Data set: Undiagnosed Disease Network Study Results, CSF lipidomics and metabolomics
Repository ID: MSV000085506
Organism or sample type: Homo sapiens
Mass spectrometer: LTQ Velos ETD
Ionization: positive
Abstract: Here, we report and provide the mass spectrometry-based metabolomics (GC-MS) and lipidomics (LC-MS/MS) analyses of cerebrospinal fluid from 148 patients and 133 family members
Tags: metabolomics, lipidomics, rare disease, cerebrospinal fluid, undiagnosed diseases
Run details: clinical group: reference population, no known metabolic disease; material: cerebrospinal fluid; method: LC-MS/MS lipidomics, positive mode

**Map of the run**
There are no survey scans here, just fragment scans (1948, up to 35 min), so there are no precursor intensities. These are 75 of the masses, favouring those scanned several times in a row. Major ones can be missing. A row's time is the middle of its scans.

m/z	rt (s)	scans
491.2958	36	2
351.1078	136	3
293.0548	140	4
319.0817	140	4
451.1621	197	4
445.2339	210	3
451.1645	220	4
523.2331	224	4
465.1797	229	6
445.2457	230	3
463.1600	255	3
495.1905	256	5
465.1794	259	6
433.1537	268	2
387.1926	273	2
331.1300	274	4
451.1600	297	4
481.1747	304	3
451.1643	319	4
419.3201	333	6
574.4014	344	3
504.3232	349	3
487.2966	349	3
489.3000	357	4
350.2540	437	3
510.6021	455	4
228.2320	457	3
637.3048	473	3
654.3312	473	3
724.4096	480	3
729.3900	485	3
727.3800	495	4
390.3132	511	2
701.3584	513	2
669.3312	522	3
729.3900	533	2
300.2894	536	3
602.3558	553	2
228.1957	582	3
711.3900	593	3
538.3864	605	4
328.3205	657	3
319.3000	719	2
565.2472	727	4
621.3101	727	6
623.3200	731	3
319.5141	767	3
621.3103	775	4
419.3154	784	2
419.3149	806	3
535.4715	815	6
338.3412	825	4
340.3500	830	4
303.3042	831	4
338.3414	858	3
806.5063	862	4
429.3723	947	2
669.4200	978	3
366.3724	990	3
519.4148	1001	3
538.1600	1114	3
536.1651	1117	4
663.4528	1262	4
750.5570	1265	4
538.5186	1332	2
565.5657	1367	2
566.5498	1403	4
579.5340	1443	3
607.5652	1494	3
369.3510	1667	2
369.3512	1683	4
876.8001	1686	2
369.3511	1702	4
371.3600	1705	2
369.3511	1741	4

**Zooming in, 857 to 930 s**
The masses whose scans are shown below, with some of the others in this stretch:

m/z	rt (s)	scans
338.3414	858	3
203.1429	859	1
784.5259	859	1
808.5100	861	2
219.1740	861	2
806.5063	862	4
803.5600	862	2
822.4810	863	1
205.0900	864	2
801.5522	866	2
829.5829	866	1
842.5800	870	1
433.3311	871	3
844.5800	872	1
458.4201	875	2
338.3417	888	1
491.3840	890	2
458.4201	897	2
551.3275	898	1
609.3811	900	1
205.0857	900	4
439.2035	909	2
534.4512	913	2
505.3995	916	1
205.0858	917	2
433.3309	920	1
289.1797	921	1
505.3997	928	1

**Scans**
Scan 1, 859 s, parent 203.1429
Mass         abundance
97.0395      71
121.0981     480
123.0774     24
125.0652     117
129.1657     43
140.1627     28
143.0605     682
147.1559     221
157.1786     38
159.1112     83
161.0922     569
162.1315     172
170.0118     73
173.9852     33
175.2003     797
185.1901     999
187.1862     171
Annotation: Best ion formula, uncertain: C14H19O+. This scan alone may not settle the call. Much of the strong signal is not assigned to this ion.

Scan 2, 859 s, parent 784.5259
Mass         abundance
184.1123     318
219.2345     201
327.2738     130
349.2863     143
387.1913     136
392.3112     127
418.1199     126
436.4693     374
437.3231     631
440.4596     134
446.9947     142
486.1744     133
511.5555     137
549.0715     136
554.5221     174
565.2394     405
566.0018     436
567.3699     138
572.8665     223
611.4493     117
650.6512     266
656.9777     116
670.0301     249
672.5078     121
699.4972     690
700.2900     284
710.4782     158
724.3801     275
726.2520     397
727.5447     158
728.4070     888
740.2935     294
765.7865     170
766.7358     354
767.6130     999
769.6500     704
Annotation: Best ion formula, uncertain: C48H70N3O6+. This ion alone may not settle the call. Much of the strong signal is not assigned to this ion.

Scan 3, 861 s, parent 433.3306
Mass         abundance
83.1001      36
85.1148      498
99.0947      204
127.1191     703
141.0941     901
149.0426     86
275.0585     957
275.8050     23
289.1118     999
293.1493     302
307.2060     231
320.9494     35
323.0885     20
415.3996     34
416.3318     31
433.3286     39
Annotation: Best ion formula, uncertain: C27H45O4+. This scan alone may not settle the call. Much of the strong signal is not assigned to this ion.

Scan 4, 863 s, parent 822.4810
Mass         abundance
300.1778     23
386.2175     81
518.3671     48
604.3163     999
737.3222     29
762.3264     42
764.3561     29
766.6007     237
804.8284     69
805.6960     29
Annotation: Best ion formula, uncertain: C48H69KN3O6+. This ion alone may not settle the call.

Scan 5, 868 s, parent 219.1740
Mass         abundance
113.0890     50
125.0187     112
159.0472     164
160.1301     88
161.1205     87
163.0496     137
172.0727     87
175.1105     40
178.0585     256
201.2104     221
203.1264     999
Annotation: Best ion formula, uncertain: C15H23O+. This scan alone may not settle the call. Much of the strong signal is not assigned to this ion.

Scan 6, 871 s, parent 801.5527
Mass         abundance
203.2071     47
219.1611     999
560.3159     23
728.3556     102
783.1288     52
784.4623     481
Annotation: [M+NH4]+ of C48H69N3O6; best candidate, uncertain: Irganox 3114, CC(C)(C)c1cc(Cn2c(=O)n(Cc3cc(C(C)(C)C)c(O)c(C(C)(C)C)c3)c(=O)n(Cc3cc(C(C)(C)C)c(O)c(C(C)(C)C)c3)c2=O)cc(C(C)(C)C)c1O. This scan alone may not settle the call.
Peak formulas, by exact mass:
m/z 219.1611 C12H19N4+
Chance of each structure for C48H69N3O6 [M+NH4]+:
Irganox 3114, CC(C)(C)c1cc(Cn2c(=O)n(Cc3cc(C(C)(C)C)c(O)c(C(C)(C)C)c3)c(=O)n(Cc3cc(C(C)(C)C)c(O)c(C(C)(C)C)c3)c2=O)cc(C(C)(C)C)c1O (0.54)
other (0.46)

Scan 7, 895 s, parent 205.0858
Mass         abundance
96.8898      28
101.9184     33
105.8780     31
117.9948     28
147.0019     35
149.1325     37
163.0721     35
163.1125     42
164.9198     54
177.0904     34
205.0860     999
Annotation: Best ion formula, uncertain: C12H13O3+. This scan alone may not settle the call.

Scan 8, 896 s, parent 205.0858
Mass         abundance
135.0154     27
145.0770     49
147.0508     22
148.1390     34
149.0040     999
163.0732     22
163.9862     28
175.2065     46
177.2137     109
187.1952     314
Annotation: Best ion formula, uncertain: C12H13O3+. This scan alone may not settle the call. Much of the strong signal is not assigned to this ion.

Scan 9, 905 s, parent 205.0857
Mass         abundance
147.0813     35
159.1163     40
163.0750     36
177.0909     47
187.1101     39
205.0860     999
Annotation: Likely formula C12H12O3 ([M+H]+, ion C12H13O3+).
Peak formulas, by exact mass:
m/z 205.0860 precursor
m/z 177.0909 C11H13O2+
m/z 163.0750 C10H11O2+
m/z 147.0813 C10H11O+
Chance of each structure:
7,8-dihydroxy-3,5,7-trimethyl-8H-isochromen-6-one, CC1=CC2=C(C)C(=O)C(C)(O)C(O)C2=CO1 as [M+H-H2O]+ (0.10)
2-prop-2-enyl-4-oxatricyclo[5.2.1.02,6]dec-8-ene-3,5-dione, C=CCC12C(=O)OC(=O)C1C1C=CC2C1 as [M+H]+ (0.05)
4-methoxy-6,7-dimethyl-3H-indene-1,2-dione, COc1cc(C)c(C)c2c1CC(=O)C2=O as [M+H]+ (0.04)
other (0.81)

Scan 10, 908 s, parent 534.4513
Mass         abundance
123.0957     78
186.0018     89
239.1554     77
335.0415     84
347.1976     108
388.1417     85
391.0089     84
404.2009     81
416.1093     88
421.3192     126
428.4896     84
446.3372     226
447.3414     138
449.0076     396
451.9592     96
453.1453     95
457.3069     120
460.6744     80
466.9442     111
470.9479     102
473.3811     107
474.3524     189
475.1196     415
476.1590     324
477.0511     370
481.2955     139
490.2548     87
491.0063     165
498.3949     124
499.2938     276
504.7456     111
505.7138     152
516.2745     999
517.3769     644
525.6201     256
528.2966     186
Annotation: Best ion formula, uncertain: C33H60NO4+. This scan alone may not settle the call. Much of the strong signal is not assigned to this ion.

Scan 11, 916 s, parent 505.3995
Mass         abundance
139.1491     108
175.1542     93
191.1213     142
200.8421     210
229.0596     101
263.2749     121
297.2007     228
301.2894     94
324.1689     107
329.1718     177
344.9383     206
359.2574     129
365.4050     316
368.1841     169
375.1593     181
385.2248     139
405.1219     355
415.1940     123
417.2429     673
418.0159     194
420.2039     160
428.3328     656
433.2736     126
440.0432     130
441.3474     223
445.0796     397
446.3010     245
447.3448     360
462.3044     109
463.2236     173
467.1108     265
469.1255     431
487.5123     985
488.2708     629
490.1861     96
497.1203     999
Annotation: Best ion formula, uncertain: C30H53N2O4+. This scan alone may not settle the call. Much of the strong signal is not assigned to this ion.

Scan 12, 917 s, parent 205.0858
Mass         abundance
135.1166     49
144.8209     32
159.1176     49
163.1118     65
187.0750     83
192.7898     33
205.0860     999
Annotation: Best ion formula, uncertain: C12H13O3+.

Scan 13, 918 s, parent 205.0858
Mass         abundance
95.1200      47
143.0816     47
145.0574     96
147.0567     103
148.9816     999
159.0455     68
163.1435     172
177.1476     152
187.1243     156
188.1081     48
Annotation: Best ion formula, uncertain: C12H13O3+. This scan alone may not settle the call. Much of the strong signal is not assigned to this ion.

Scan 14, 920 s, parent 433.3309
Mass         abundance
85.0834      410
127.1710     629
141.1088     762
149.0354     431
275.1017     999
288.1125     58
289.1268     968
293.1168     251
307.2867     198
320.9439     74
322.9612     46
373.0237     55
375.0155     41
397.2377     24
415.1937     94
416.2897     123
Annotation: Best ion formula, uncertain: C27H45O4+. This scan alone may not settle the call. Much of the strong signal is not assigned to this ion.

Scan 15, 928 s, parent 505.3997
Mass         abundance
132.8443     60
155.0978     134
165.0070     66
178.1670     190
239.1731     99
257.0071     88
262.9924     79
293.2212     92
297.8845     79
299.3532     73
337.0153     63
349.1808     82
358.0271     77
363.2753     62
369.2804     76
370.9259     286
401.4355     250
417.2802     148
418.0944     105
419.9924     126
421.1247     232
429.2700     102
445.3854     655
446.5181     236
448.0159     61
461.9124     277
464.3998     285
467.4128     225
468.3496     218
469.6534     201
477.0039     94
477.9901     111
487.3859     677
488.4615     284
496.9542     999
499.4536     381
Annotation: Best ion formula, uncertain: C30H53N2O4+. This scan alone may not settle the call. Much of the strong signal is not assigned to this ion.

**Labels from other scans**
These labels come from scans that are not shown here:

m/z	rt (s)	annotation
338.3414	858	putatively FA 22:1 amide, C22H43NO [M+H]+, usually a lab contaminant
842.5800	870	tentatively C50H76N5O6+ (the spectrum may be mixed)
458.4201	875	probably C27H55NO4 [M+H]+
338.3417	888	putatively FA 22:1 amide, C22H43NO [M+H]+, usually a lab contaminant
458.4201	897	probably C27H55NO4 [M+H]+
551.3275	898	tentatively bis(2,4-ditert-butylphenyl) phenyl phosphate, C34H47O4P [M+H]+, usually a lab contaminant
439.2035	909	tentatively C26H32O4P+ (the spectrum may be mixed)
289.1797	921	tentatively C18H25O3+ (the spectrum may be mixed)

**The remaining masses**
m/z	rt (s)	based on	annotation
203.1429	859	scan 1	tentatively C14H19O+ (the spectrum may be mixed)
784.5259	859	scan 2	tentatively C48H70N3O6+ (the spectrum may be mixed)
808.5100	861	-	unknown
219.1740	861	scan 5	tentatively C15H23O+ (the spectrum may be mixed)
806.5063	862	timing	probably [M+Na]+ of the molecule that gives 801.5522 (tentatively Irganox 3114), usually a lab contaminant
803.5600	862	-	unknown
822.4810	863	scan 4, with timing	probably [M+K]+ of the molecule that gives 801.5522 (tentatively Irganox 3114), usually a lab contaminant
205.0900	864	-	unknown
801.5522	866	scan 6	tentatively Irganox 3114, C48H69N3O6 [M+NH4]+, usually a lab contaminant
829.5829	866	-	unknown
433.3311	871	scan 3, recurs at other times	tentatively C27H45O4+ (the spectrum may be mixed) (perhaps background, or a peak's tail)
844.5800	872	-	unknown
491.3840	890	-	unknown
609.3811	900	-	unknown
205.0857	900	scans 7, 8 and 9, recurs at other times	probably C12H12O3 [M+H]+ (perhaps background, or a peak's tail)
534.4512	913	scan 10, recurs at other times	tentatively C33H60NO4+ (the spectrum may be mixed) (perhaps background, or a peak's tail)
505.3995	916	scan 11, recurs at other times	tentatively C30H53N2O4+ (the spectrum may be mixed) (perhaps background, or a peak's tail)
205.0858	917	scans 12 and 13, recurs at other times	tentatively C12H13O3+ (perhaps background, or a peak's tail)
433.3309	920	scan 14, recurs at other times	tentatively C27H45O4+ (the spectrum may be mixed) (perhaps background, or a peak's tail)
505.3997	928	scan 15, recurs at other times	tentatively C30H53N2O4+ (the spectrum may be mixed) (perhaps background, or a peak's tail)

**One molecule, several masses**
- At 866 s, 3 masses probably come from one molecule, tentatively Irganox 3114 (C48H69N3O6), usually a lab contaminant: 801.5522 [M+NH4]+, 806.5063 [M+Na]+ and 822.4810 [M+K]+.